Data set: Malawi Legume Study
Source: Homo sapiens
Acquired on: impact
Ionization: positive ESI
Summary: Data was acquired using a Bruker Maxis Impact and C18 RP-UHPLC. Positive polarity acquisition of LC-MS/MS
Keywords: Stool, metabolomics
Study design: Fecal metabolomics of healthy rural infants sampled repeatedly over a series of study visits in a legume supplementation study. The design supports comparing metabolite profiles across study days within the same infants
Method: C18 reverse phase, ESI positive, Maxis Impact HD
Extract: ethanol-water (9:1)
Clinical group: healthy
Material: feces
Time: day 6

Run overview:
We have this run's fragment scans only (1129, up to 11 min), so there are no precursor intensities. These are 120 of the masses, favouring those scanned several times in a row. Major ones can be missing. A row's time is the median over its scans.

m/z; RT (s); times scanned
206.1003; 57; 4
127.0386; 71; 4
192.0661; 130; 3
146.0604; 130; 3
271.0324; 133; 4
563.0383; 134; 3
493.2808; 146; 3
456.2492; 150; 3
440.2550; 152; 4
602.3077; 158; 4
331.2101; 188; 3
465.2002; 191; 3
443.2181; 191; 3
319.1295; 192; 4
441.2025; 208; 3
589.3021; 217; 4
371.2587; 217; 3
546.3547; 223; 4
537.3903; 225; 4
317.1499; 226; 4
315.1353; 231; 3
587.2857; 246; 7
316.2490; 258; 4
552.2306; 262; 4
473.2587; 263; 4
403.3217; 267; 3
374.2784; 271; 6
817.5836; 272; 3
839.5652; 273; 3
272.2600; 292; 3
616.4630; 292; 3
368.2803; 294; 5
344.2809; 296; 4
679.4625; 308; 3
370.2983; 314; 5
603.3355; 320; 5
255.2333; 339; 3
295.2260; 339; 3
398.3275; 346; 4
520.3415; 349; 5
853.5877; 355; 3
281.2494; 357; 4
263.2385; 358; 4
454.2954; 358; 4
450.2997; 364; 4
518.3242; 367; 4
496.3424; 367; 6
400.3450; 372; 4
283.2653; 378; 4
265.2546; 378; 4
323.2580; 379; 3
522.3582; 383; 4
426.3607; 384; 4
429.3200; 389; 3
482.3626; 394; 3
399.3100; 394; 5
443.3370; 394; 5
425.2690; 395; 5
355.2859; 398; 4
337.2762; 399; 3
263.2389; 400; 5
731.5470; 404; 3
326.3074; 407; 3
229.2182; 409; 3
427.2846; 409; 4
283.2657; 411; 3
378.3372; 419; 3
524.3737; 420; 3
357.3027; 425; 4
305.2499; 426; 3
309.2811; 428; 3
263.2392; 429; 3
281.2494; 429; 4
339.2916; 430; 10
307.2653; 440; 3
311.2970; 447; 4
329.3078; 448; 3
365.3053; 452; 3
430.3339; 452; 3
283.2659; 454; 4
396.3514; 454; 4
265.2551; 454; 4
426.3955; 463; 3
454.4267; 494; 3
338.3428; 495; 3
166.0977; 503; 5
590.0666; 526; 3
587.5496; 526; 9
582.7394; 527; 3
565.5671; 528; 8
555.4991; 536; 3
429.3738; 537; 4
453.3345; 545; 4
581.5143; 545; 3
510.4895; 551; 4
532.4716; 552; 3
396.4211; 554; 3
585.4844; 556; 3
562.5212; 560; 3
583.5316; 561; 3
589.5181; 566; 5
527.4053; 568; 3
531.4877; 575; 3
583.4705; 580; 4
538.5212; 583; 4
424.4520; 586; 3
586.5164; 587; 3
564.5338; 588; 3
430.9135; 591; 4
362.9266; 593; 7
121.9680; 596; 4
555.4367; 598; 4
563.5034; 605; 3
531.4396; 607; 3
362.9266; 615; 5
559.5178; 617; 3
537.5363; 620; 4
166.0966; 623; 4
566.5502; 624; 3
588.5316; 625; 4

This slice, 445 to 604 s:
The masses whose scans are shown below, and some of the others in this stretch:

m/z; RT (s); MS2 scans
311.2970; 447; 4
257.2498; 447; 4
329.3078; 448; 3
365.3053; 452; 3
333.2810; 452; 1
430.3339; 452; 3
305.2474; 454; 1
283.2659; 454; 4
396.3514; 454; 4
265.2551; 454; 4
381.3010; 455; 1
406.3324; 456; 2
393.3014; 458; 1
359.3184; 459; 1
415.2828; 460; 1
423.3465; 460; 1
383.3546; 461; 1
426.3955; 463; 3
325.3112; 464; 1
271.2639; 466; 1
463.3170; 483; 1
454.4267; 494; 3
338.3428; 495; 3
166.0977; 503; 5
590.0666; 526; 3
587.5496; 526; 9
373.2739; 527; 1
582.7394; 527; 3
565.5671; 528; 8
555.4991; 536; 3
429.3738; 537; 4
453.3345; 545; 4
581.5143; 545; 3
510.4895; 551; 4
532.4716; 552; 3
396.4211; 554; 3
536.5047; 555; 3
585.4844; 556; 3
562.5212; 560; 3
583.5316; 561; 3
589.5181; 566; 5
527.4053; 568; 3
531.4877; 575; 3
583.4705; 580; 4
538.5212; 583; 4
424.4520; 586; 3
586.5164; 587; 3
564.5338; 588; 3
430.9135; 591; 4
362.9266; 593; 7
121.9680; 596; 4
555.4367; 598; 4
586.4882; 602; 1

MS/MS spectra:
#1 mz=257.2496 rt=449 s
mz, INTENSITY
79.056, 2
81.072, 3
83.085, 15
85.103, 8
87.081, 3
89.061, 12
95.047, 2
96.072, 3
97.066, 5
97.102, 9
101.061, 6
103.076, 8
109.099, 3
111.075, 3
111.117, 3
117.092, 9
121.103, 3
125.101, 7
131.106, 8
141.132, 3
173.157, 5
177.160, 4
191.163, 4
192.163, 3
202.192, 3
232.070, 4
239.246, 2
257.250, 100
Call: Probably FA 16:0, C16H32O2, as [M+H]+. Confidence 0.83.
Fragment ions:
- 79.056: C6H7+
- 81.072: C6H9+
- 83.085: C6H11+
- 85.103: C6H13+
- 87.081: C5H11O+
- 97.066: C6H9O+
- 97.102: C7H13+
- 101.061: C5H9O2+
- 103.076: C5H11O2+
- 111.117: C8H15+
- 117.092: C6H13O2+
- 121.103: C9H13+
- 131.106: C7H15O2+
- 257.250: C16H33O2+ (precursor)

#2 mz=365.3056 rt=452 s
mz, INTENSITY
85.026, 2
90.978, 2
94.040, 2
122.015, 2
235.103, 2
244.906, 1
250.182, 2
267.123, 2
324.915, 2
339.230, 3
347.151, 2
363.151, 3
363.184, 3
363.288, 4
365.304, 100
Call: Ion formula probably C23H41O3+. A better scan would help confirm this.

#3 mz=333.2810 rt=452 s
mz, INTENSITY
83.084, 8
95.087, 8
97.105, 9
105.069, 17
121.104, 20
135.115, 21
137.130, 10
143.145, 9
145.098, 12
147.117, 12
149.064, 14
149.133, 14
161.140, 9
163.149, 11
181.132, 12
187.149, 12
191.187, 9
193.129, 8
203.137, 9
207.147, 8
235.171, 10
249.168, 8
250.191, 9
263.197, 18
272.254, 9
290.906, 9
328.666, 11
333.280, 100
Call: Ion formula probably C20H38NaO2+. This ion alone may not settle the call.

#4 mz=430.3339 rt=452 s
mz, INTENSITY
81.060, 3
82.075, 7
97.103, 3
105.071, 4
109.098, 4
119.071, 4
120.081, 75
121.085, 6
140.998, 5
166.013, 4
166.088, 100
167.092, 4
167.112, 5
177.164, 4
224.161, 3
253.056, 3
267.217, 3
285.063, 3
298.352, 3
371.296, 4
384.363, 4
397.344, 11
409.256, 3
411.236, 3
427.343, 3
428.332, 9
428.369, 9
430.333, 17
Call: The ion is C27H44NO3+. A better scan would help confirm this. Confidence 0.96.
Fragment ions:
- 120.081: C8H10N+
- 166.088: C9H12NO2+
- 430.333: C27H44NO3+ (precursor)

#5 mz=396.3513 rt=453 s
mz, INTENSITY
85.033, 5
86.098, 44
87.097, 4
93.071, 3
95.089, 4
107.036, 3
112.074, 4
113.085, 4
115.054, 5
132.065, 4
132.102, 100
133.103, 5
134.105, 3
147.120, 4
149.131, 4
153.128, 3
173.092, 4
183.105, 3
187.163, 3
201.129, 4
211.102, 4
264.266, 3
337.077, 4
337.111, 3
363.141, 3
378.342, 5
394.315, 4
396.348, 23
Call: Probably FA 18:1 amide of leucine, C24H45NO3, as [M+H]+. Confidence 0.85.
Fragment ions:
- 86.098: C5H12N+
- 115.054: C9H7+
- 132.065: C5H10NO3+
- 132.102: C6H14NO2+
- 378.342: C24H44NO2+ (H2O lost)
- 396.348: C24H46NO3+ (precursor)

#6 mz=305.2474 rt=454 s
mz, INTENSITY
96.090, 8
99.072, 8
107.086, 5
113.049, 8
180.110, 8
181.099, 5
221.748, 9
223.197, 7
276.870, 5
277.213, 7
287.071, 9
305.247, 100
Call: Ion formula probably C20H33O2+. A better scan would help confirm this.

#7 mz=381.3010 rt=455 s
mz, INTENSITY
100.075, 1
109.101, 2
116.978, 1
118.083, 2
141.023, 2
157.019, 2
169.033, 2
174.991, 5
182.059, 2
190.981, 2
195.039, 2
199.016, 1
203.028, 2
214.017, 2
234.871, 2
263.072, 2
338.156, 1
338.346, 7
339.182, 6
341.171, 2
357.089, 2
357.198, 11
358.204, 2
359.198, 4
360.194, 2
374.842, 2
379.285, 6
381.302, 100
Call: Ion formula probably C23H41O4+. A better scan would help confirm this.

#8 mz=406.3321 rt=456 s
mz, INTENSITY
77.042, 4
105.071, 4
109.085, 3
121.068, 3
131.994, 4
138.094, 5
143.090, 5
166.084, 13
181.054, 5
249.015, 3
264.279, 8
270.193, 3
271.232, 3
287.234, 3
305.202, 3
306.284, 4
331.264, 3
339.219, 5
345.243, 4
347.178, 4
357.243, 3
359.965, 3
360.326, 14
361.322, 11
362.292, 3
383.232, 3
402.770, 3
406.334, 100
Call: The ion is C25H44NO3+. A better scan would help confirm this.

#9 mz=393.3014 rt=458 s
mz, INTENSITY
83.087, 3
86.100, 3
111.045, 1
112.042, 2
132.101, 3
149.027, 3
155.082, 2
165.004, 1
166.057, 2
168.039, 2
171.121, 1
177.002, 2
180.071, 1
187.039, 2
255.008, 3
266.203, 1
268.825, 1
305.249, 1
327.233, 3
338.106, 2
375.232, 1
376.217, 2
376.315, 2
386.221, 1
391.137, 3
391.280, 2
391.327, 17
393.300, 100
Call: Ion formula probably C24H41O4+. A better scan would help confirm this.

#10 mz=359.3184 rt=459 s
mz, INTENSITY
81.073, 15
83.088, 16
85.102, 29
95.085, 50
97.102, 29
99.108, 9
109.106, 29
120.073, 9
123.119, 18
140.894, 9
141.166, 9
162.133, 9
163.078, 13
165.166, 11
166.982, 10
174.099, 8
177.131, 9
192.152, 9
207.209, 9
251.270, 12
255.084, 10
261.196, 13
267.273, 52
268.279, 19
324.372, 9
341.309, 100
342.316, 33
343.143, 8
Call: The ion is C21H43O4+. A better scan would help confirm this. Confidence 0.97.
Fragment ions:
- 85.102: C6H13+
- 95.085: C7H11+
- 97.102: C7H13+
- 141.166: C10H21+
- 165.166: C12H21+
- 341.309: C21H41O3+ (H2O lost)

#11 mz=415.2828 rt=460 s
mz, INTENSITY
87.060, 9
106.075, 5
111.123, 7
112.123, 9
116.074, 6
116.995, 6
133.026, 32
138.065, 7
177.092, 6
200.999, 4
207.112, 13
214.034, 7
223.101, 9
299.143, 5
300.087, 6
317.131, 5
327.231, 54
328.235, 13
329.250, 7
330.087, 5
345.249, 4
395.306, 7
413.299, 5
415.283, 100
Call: Ion formula probably C24H40NaO4+. A better scan would help confirm this. Confidence 0.83.
Fragment ions:
- 133.026: C6H6NaO2+
- 177.092: C11H13O2+
- 415.283: C24H40NaO4+ (precursor)

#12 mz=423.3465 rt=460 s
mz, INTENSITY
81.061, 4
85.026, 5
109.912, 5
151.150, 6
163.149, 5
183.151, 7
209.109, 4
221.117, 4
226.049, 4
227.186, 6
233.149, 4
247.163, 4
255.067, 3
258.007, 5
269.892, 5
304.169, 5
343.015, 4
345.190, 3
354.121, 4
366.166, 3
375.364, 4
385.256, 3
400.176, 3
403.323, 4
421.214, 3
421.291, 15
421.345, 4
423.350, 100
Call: Ion formula probably C24H48NaO4+. This ion alone may not settle the call.

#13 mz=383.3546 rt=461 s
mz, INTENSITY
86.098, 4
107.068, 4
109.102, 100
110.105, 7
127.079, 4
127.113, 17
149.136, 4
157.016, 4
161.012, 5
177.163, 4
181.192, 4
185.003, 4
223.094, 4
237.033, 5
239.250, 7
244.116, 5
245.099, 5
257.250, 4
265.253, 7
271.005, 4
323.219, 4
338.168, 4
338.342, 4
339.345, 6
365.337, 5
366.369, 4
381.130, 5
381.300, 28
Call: Ion C24H47O3+, likely [M+H]+ of C24H46O3; structure open. Confidence 0.75.
Fragment ions:
- 109.102: C8H13+
- 127.113: C8H15O+
- 257.250: C16H33O2+
- 265.253: C18H33O+

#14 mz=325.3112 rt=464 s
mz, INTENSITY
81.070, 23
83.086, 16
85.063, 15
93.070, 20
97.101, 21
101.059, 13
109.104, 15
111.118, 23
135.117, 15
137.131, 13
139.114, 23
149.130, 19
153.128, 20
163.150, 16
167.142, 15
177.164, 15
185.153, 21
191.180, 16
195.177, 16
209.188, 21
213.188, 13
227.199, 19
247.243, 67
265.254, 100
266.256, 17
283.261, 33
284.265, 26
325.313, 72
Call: Ion C21H41O2+, likely [M+H]+ of C21H40O2; structure open. Confidence 0.84.
Fragment ions:
- 81.070: C6H9+
- 83.086: C6H11+
- 93.070: C7H9+
- 97.101: C7H13+
- 101.059: C5H9O2+
- 111.118: C8H15+
- 135.117: C10H15+
- 139.114: C9H15O+
- 153.128: C10H17O+
- 163.150: C12H19+
- 177.164: C13H21+
- 185.153: C11H21O2+
- 195.177: C13H23O+
- 213.188: C13H25O2+
- 247.243: C18H31+
- 265.254: C18H33O+ (C3H8O lost)
- 325.313: C21H41O2+ (precursor)

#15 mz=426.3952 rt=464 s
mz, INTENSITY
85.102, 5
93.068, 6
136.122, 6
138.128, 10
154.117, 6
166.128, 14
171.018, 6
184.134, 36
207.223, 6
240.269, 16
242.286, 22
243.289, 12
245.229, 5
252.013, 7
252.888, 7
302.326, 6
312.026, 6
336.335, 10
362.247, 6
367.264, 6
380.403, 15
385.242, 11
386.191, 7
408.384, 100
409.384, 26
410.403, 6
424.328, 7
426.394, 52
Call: The ion is C26H52NO3+. A better scan would help confirm this. Confidence 0.95.
Fragment ions:
- 85.102: C6H13+
- 138.128: C9H16N+
- 184.134: C10H18NO2+
- 240.269: C16H34N+
- 242.286: C16H36N+
- 408.384: C26H50NO2+ (H2O lost)
- 426.394: C26H52NO3+ (precursor)

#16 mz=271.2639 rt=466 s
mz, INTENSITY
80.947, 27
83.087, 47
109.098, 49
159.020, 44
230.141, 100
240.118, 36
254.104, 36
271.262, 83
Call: Ion formula probably C17H35O2+.

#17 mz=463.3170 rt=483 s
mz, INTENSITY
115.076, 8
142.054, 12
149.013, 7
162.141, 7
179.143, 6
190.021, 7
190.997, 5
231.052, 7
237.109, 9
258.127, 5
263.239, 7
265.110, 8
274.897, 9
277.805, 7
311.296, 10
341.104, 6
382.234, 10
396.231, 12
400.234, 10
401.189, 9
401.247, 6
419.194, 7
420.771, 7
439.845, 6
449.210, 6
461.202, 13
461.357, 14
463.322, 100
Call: Ion formula probably C29H44NaO3+. This ion alone may not settle the call.

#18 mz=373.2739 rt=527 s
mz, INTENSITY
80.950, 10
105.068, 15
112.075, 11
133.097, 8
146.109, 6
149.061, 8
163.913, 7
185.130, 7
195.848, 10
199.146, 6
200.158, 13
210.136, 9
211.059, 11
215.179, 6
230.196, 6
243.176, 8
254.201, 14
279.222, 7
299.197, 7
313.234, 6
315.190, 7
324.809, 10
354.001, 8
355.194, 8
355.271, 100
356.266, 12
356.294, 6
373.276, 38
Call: Ion formula probably C24H37O3+. Some main peaks are unassigned, so the spectrum may be mixed.

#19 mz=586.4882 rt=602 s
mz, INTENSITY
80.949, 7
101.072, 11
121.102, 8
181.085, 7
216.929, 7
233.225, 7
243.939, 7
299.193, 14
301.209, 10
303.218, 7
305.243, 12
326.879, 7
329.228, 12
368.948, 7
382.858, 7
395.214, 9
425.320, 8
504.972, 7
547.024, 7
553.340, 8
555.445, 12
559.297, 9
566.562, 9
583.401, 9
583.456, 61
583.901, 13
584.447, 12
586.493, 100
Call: Neutral losses: CH5N to 555.445. By mass alone: 121.102 C9H13+, 101.072 C4H9N2O+. No confident formula. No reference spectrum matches.

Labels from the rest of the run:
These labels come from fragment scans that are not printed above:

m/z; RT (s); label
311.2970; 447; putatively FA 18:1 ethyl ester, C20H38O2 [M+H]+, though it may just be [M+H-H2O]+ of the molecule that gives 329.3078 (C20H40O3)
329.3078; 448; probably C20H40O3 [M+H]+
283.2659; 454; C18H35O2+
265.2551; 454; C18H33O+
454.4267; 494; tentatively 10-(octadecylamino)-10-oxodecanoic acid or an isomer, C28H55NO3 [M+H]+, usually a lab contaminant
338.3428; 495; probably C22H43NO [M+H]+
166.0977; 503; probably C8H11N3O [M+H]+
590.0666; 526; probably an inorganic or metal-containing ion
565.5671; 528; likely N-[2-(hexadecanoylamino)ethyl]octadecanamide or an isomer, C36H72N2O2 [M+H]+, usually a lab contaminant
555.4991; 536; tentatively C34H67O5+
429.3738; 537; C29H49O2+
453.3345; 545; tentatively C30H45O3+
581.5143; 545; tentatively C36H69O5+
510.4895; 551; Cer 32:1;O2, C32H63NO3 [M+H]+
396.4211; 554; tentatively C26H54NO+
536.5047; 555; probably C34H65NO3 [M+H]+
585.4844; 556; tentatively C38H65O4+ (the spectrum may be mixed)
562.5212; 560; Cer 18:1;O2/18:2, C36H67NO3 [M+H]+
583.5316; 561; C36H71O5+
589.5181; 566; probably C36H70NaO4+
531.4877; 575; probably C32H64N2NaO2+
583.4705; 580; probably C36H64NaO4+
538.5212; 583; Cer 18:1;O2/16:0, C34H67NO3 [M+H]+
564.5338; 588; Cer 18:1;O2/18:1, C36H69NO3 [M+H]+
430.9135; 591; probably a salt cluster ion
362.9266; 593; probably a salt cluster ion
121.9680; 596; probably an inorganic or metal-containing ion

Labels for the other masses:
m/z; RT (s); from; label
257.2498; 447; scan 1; likely FA 16:0, C16H32O2 [M+H]+
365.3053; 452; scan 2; tentatively C23H41O3+
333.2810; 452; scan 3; tentatively C20H38NaO2+
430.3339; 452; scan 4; probably C27H44NO3+
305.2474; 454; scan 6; tentatively C20H33O2+
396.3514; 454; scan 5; likely FA 18:1 amide of leucine, C24H45NO3 [M+H]+
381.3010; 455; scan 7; tentatively C23H41O4+
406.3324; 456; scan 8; probably C25H44NO3+
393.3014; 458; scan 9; tentatively C24H41O4+
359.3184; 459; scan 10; probably C21H43O4+
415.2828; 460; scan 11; tentatively C24H40NaO4+
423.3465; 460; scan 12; tentatively C24H48NaO4+
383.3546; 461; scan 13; probably C24H46O3 [M+H]+
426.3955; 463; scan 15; probably C26H52NO3+
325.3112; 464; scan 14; probably C21H40O2 [M+H]+
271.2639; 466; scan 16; tentatively C17H35O2+
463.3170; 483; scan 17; tentatively C29H44NaO3+
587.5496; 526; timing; probably [M+Na]+ of the molecule that gives 565.5671 (likely N-[2-(hexadecanoylamino)ethyl]octadecanamide or an isomer), usually a lab contaminant
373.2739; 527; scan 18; tentatively C24H37O3+ (the spectrum may be mixed)
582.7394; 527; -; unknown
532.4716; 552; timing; probably [M+Na]+ of the molecule that gives 510.4895 (Cer 32:1;O2)
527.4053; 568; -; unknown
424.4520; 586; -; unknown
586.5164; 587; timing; probably [M+Na]+ of the molecule that gives 564.5338 (Cer 18:1;O2/18:1)
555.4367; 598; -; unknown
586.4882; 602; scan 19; unknown

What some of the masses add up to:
- At 528 s, 2 masses probably come from one molecule, likely N-[2-(hexadecanoylamino)ethyl]octadecanamide or an isomer (C36H72N2O2), usually a lab contaminant: 565.5671 [M+H]+ and 587.5496 [M+Na]+.
- At 551 s, 2 masses probably come from one molecule, Cer 32:1;O2 (C32H63NO3): 510.4895 [M+H]+ and 532.4716 [M+Na]+.
- At 588 s, 2 masses probably come from one molecule, Cer 18:1;O2/18:1 (C36H69NO3): 564.5338 [M+H]+ and 586.5164 [M+Na]+.